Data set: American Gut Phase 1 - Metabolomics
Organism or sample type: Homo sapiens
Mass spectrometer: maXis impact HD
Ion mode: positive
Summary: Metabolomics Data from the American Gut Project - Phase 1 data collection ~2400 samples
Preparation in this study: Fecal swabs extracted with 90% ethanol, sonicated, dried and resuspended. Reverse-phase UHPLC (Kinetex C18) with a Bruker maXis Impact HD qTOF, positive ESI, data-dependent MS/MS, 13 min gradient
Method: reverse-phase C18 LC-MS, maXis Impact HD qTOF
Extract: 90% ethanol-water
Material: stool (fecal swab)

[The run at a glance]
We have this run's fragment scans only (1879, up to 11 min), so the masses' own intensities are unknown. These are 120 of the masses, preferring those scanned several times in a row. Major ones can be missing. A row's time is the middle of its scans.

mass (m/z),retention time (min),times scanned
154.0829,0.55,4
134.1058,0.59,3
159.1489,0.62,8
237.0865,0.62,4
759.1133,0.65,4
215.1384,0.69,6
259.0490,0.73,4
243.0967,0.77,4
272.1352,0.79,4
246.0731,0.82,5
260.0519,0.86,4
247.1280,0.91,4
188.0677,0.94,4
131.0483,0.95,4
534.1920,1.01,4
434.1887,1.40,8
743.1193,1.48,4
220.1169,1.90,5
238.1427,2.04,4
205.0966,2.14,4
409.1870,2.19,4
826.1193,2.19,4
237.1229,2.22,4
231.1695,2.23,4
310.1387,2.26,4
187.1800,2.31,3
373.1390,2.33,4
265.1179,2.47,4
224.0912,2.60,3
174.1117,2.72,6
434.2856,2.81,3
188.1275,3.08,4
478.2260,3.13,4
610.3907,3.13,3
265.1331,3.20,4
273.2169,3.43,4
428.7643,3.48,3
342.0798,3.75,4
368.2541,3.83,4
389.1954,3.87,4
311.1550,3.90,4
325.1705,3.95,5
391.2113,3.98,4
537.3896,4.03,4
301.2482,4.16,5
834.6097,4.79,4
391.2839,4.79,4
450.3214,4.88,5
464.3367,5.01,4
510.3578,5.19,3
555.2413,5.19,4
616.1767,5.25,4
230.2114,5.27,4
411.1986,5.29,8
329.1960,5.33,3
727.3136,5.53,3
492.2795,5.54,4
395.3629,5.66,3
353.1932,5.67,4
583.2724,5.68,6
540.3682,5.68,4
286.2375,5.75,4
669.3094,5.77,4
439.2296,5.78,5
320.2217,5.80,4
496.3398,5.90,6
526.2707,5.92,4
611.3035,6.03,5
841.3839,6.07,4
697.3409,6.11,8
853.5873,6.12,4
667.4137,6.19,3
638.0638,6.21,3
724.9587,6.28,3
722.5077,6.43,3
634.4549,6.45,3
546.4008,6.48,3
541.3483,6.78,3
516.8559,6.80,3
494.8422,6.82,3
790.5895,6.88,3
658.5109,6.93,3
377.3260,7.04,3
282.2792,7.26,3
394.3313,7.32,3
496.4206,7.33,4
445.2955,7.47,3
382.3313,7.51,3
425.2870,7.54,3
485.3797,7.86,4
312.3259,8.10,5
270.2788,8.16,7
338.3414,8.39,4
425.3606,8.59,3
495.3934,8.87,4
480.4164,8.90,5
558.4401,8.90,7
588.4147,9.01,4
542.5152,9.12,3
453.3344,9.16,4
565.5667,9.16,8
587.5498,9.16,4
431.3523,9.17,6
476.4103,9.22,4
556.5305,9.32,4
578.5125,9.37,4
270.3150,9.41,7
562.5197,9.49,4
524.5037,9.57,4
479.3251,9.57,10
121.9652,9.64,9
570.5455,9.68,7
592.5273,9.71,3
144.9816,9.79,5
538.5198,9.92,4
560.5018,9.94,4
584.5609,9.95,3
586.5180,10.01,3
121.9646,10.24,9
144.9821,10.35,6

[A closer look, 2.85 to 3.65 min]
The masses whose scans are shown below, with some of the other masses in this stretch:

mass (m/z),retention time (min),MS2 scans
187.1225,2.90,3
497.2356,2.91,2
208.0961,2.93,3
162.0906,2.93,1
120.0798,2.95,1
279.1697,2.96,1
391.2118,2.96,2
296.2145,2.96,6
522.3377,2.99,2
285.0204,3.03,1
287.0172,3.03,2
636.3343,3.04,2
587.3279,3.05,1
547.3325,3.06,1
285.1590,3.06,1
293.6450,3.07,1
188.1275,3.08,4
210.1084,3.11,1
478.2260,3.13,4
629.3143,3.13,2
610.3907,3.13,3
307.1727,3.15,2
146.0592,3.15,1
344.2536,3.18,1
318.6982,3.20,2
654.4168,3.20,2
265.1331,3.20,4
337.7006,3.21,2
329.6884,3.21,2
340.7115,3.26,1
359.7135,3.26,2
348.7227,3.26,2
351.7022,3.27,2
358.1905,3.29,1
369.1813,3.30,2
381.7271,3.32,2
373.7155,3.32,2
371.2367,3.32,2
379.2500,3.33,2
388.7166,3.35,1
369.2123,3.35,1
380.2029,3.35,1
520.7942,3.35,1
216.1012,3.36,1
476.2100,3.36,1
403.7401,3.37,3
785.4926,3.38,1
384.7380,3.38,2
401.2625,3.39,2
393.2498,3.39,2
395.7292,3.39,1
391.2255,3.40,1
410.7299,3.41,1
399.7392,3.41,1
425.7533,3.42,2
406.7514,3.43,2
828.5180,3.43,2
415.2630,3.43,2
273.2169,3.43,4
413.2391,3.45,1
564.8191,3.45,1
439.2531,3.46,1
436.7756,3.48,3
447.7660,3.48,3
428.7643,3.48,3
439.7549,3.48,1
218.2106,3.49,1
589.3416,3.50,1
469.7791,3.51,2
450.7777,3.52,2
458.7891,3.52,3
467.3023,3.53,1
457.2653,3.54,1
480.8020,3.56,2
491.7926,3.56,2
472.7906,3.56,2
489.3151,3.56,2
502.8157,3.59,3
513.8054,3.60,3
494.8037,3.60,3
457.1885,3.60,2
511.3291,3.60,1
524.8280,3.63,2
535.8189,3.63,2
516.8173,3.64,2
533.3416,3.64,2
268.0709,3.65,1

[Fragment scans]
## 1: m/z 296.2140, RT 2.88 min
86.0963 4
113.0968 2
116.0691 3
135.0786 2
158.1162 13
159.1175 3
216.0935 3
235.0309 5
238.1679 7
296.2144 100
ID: Small ions: 86.0963 C5H12N+.

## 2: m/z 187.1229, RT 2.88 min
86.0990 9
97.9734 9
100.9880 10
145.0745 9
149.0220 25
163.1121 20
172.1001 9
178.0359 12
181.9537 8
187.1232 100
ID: Best ion formula, uncertain: C12H15N2+. A better scan would help confirm this.

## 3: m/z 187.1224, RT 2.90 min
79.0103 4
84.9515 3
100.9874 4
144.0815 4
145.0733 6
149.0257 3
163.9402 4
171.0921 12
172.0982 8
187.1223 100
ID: Best ion formula, uncertain: C12H15N2+. A better scan would help confirm this.

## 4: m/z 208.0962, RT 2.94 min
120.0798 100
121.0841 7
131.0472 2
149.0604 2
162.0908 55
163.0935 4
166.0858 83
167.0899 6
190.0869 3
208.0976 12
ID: [M+H]+, C11H13NO3, CC(=O)NC(Cc1ccccc1)C(=O)O, N-acetylphenylalanine [level 2].
Peaks: 120.0798 C8H10N+ phenylalanine immonium; 162.0908 C10H12NO+; 166.0858 C9H12NO2+; 208.0976 precursor

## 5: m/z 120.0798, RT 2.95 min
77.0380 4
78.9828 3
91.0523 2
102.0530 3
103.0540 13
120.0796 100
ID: Composition C8H10N+; not identified further. Confidence 1.00.
Peaks: 77.0380 C6H5+; 103.0540 C8H7+; 120.0796 precursor

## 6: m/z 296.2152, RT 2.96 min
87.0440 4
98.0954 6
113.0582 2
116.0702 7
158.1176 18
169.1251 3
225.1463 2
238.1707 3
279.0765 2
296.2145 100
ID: Small ions: 98.0954 C6H12N+, 87.0440 C4H7O2+.

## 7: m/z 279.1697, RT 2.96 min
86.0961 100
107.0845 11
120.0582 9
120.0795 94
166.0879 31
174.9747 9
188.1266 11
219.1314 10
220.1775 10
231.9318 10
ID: Ion C15H23N2O3+, likely [M+H]+ of C15H22N2O3; structure open. Confidence 0.94.
Ranked candidates for C15H22N2O3 [M+H]+: 24% H-Leu-Phe-OH, CC(C)CC(N)C(=O)NC(Cc1ccccc1)C(=O)O; 3% H-Ile-Phe, CCC(C)C(N)C(=O)NC(Cc1ccccc1)C(=O)O; 73% not listed
Peaks: 86.0961 C5H12N+; 107.0845 C8H11+; 120.0795 C8H10N+; 188.1266 C9H18NO3+

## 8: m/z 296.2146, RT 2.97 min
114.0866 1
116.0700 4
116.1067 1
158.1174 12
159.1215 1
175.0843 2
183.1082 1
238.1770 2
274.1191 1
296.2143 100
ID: No annotation.

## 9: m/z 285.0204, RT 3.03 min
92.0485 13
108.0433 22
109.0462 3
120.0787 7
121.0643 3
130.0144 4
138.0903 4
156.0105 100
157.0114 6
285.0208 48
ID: Sulfachloropyridazine, C10H9ClN4O2S, [M+H]+, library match (level 2). SMILES c1(NS(=O)(=O)c2ccc(N)cc2)ccc(Cl)nn1 Alternative with the same formula: Sulfaclozine (Nc1ccc(S(=O)(=O)Nc2cncc(Cl)n2)cc1).
Peaks: 92.0485 C6H6N+; 108.0433 C6H6NO+; 156.0105 C6H6NO2S+; 285.0208 precursor

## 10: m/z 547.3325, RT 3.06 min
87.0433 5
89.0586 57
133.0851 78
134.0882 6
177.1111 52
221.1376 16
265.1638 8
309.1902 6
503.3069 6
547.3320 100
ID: Composition C24H51O13+; not identified further. Confidence 0.99.
Peaks: 87.0433 C4H7O2+; 89.0586 C4H9O2+; 133.0851 C6H13O3+; 221.1376 C10H21O5+; 265.1638 C12H25O6+; 309.1902 C14H29O7+; 547.3320 precursor

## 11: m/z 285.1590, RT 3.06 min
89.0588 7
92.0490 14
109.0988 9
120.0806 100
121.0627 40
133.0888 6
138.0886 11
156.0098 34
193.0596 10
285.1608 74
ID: Small ions: 120.0806 C8H10N+, 92.0490 C6H6N+, 89.0588 C4H9O2+.

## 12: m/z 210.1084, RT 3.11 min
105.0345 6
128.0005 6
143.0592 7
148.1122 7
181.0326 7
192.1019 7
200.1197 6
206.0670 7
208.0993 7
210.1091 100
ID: Composition C9H17NNaO3+; not identified further. Another ion of the same compound would help confirm this.

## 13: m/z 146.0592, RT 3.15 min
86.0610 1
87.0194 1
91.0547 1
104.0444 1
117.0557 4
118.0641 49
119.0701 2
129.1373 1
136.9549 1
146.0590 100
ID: Composition C9H8NO+; not identified further. Confidence 1.00.
Peaks: 118.0641 C8H8N+; 146.0590 precursor

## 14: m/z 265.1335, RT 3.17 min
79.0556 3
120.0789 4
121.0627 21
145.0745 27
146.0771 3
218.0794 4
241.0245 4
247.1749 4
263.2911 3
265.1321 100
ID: Best ion formula, uncertain: C17H17N2O+.

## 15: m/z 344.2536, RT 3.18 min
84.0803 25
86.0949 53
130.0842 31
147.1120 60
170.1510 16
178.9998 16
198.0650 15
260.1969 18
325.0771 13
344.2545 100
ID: Composition C17H34N3O4+; not identified further.

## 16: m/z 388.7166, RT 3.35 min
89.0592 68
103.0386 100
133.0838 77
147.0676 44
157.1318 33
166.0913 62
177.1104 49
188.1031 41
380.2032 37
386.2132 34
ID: Small ions: 103.0386 C4H7O3+, 89.0592 C4H9O2+.

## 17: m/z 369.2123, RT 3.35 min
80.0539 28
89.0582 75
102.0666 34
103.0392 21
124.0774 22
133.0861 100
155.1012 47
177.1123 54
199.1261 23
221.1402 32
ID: Probably not a sample metabolite as such: magnesium adduct ion, MgC15H36NO5Cl+. Confidence 0.52.

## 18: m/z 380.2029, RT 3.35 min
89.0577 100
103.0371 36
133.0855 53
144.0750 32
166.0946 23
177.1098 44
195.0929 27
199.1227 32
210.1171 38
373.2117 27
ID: Small ions: 144.0750 C5H10N3O2+, 133.0855 C6H13O3+.

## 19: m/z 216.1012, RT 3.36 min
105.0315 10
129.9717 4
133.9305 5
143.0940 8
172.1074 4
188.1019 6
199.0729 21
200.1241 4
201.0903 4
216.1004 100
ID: Best ion formula, uncertain: C13H14NO2+. The call may need more than this one scan.

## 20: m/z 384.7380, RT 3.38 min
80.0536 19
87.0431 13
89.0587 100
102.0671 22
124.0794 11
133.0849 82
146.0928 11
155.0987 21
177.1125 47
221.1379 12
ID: Small ions: 89.0587 C4H9O2+, 87.0431 C4H7O2+.

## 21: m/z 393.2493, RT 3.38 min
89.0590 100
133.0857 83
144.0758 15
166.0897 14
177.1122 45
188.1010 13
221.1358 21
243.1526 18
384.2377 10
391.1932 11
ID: Small ions: 133.0857 C6H13O3+, 89.0590 C4H9O2+. Ranked ion formulas (unconfirmed): C19H37O8+ 0.13; C20H33N4O4+ 0.11.

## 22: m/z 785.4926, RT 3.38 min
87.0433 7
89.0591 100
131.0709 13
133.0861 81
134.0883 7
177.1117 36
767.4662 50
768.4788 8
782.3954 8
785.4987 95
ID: [M+NH4]+ of C34H70O18, probably HO-PEG17-OH, OCCOCCOCCOCCOCCOCCOCCOCCOCCOCCOCCOCCOCCOCCOCCOCCOCCO. The selected precursor is its M+1 isotope peak. Confidence 0.74.

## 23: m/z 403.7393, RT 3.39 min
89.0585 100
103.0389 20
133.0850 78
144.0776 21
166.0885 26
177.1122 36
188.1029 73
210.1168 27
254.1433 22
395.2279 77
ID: Small ions: 103.0389 C4H7O3+, 89.0585 C4H9O2+.

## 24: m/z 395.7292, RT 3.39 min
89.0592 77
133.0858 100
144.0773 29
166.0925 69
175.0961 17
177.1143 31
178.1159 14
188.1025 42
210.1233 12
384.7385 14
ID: Small ions: 133.0858 C6H13O3+, 89.0592 C4H9O2+.

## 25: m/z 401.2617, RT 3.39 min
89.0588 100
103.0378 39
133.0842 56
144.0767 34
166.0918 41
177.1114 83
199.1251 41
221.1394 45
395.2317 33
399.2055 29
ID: Small ions: 103.0378 C4H7O3+, 89.0588 C4H9O2+. Ranked ion formulas (unconfirmed): C20H37N2O6+ 0.25.

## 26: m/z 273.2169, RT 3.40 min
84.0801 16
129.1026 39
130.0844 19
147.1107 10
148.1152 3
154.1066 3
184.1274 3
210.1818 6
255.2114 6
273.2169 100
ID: Best ion formula, uncertain: C14H29N2O3+. A better scan would help confirm this.

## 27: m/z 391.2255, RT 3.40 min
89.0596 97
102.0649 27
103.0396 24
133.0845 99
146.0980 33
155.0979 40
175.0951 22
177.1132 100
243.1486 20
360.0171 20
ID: Probably not a sample metabolite as such: magnesium adduct ion, MgC14H36N2O7Na+. Confidence 0.58.

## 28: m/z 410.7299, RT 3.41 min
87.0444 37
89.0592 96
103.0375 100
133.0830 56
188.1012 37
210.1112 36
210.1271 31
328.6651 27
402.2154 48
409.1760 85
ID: Small ions: 103.0375 C4H7O3+, 89.0592 C4H9O2+, 87.0444 C4H7O2+.

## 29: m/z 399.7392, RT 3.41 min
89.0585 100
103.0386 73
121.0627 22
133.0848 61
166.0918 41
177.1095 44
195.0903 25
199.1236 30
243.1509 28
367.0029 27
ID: Small ions: 103.0386 C4H7O3+, 89.0585 C4H9O2+.

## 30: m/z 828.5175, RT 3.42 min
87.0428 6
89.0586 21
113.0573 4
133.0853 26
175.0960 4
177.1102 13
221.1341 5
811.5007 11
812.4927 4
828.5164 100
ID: [M+NH4]+ of C36H74O19, probably OCCOCCOCCOCCOCCOCCOCCOCCOCCOCCOCCOCCOCCOCCOCCOCCOCCOCCO. Confidence 0.70.
Ranked candidates for C36H74O19 [M+NH4]+: 70% OCCOCCOCCOCCOCCOCCOCCOCCOCCOCCOCCOCCOCCOCCOCCOCCOCCOCCO; 30% not listed
Peaks: 87.0428 C4H7O2+; 89.0586 C4H9O2+; 133.0853 C6H13O3+; 175.0960 C8H15O4+; 828.5164 precursor

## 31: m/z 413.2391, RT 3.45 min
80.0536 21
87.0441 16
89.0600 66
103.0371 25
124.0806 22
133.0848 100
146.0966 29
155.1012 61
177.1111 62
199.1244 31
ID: Probably not a sample metabolite as such: magnesium adduct ion, MgC15H39N3O6S+. Confidence 0.61.

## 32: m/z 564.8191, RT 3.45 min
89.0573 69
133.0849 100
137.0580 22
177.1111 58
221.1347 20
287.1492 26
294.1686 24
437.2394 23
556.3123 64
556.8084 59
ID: Unknown.

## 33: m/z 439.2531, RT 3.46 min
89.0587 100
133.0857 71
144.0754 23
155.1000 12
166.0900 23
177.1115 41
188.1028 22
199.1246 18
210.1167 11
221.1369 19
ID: Best ion formula, uncertain: C20H39O10+. Another ion of the same compound would help confirm this. Confidence 0.76.
Peaks: 89.0587 C4H9O2+; 133.0857 C6H13O3+; 221.1369 C10H21O5+

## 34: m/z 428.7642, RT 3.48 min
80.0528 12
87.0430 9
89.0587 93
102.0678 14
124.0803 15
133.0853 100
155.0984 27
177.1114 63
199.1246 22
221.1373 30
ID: Small ions: 89.0587 C4H9O2+, 87.0430 C4H7O2+.

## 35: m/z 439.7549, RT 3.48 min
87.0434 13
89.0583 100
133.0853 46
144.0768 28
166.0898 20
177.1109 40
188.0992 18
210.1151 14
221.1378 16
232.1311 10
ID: Small ions: 89.0583 C4H9O2+, 87.0434 C4H7O2+.

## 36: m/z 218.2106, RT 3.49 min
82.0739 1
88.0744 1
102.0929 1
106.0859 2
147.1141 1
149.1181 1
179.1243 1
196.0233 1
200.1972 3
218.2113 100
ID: Best ion formula, uncertain: C12H28NO2+.

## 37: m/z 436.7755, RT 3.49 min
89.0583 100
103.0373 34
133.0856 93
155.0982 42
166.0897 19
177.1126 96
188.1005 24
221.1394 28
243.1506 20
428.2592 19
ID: Small ions: 133.0856 C6H13O3+, 89.0583 C4H9O2+.

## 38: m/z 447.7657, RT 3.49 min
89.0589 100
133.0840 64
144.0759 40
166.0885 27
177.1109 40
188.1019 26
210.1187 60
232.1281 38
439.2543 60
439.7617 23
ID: Small ions: 89.0589 C4H9O2+.

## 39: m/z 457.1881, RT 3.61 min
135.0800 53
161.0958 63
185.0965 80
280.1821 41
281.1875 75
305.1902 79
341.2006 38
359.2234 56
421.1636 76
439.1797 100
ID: Neutral losses: 2 H2O to 421.1636. Small ions: 135.0800 C9H11O+.

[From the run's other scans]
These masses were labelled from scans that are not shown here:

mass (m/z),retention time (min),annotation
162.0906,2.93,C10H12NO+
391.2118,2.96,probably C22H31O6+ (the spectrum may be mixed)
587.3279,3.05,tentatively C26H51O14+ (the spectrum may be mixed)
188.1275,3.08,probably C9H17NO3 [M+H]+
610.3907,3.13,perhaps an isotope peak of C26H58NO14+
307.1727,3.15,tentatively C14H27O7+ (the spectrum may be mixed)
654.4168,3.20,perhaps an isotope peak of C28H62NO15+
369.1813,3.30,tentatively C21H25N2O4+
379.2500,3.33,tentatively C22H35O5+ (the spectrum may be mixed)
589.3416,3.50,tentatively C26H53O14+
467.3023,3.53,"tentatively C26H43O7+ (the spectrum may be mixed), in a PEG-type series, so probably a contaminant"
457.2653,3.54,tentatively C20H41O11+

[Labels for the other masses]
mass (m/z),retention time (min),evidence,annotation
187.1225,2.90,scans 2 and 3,tentatively C12H15N2+
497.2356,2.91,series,"likely a PEG-type polymer or detergent, in a series with steps of C2H4O"
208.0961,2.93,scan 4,"putatively N-acetylphenylalanine, C11H13NO3 [M+H]+"
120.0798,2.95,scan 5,C8H10N+
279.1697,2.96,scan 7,probably C15H22N2O3 [M+H]+
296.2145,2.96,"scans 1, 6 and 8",unknown
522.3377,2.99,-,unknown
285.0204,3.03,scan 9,"putatively Sulfachloropyridazine or an isomer, C10H9ClN4O2S [M+H]+, often an added standard"
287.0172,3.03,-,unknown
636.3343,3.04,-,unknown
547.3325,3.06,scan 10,C24H51O13+
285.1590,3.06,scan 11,unknown
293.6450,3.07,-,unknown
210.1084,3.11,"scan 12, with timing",probably [M+Na]+ of the molecule that gives 188.1275 (C9H17NO3)
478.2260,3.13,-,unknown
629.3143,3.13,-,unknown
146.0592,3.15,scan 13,C9H8NO+
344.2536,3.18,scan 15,probably C17H34N3O4+
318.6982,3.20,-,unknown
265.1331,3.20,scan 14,tentatively C17H17N2O+
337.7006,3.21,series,"likely a PEG-type polymer or detergent, in a series with steps of C2H4O"
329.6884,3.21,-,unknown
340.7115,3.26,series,"likely a PEG-type polymer or detergent, in a series with steps of C2H4O"
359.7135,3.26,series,"likely a PEG-type polymer or detergent, in a series with steps of C2H4O"
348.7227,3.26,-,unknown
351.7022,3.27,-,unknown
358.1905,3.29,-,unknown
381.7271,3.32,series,"likely a PEG-type polymer or detergent, in a series with steps of C2H4O"
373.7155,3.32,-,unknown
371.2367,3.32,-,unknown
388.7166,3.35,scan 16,unknown
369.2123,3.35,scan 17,probably a magnesium adduct ion
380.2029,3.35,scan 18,unknown
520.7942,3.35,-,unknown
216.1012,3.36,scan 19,tentatively C13H14NO2+
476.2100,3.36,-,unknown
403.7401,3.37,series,"likely a PEG-type polymer or detergent, in a series with steps of C2H4O"
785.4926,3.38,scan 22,perhaps an isotope peak of C34H74NO18+
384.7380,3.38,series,"likely a PEG-type polymer or detergent, in a series with steps of C2H4O"
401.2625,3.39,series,"likely a PEG-type polymer or detergent, in a series with steps of C2H4O"
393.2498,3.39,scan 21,unknown
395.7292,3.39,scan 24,unknown
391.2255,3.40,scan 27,probably a magnesium adduct ion
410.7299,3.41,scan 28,unknown
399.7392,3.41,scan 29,unknown
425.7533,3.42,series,"likely a PEG-type polymer or detergent, in a series with steps of C2H4O"
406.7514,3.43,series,"likely a PEG-type polymer or detergent, in a series with steps of C2H4O"
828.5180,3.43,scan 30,"likely OCCOCCOCCOCCOCCOCCOCCOCCOCCOCCOCCOCCOCCOCCOCCOCCOCCOCCO, C36H74O19 [M+NH4]+, usually a lab contaminant"
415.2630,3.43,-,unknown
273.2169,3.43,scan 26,tentatively C14H29N2O3+
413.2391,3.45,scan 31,probably a magnesium adduct ion
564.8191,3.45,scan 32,unknown
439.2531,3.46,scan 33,tentatively C20H39O10+
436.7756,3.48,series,"likely a PEG-type polymer or detergent, in a series with steps of C2H4O"
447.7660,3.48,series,"likely a PEG-type polymer or detergent, in a series with steps of C2H4O"
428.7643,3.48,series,"likely a PEG-type polymer or detergent, in a series with steps of C2H4O"
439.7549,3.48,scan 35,unknown
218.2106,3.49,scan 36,tentatively C12H28NO2+
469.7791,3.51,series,"likely a PEG-type polymer or detergent, in a series with steps of C2H4O"
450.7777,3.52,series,"likely a PEG-type polymer or detergent, in a series with steps of C2H4O"
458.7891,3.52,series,"likely a PEG-type polymer or detergent, in a series with steps of C2H4O"
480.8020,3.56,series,"likely a PEG-type polymer or detergent, in a series with steps of C2H4O"
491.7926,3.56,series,"likely a PEG-type polymer or detergent, in a series with steps of C2H4O"
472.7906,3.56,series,"likely a PEG-type polymer or detergent, in a series with steps of C2H4O"
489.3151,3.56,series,"likely a PEG-type polymer or detergent, in a series with steps of C2H4O"
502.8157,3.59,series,"likely a PEG-type polymer or detergent, in a series with steps of C2H4O"
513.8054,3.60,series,"likely a PEG-type polymer or detergent, in a series with steps of C2H4O"
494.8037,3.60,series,"likely a PEG-type polymer or detergent, in a series with steps of C2H4O"
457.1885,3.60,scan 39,unknown
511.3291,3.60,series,"likely a PEG-type polymer or detergent, in a series with steps of C2H4O"
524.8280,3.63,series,"likely a PEG-type polymer or detergent, in a series with steps of C2H4O"
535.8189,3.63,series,"likely a PEG-type polymer or detergent, in a series with steps of C2H4O"
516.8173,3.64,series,"likely a PEG-type polymer or detergent, in a series with steps of C2H4O"
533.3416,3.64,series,"likely a PEG-type polymer or detergent, in a series with steps of C2H4O"
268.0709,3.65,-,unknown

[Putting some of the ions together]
- At 3.08 min, 2 masses probably come from one molecule, C9H17NO3: 188.1275 [M+H]+ and 210.1084 [M+Na]+.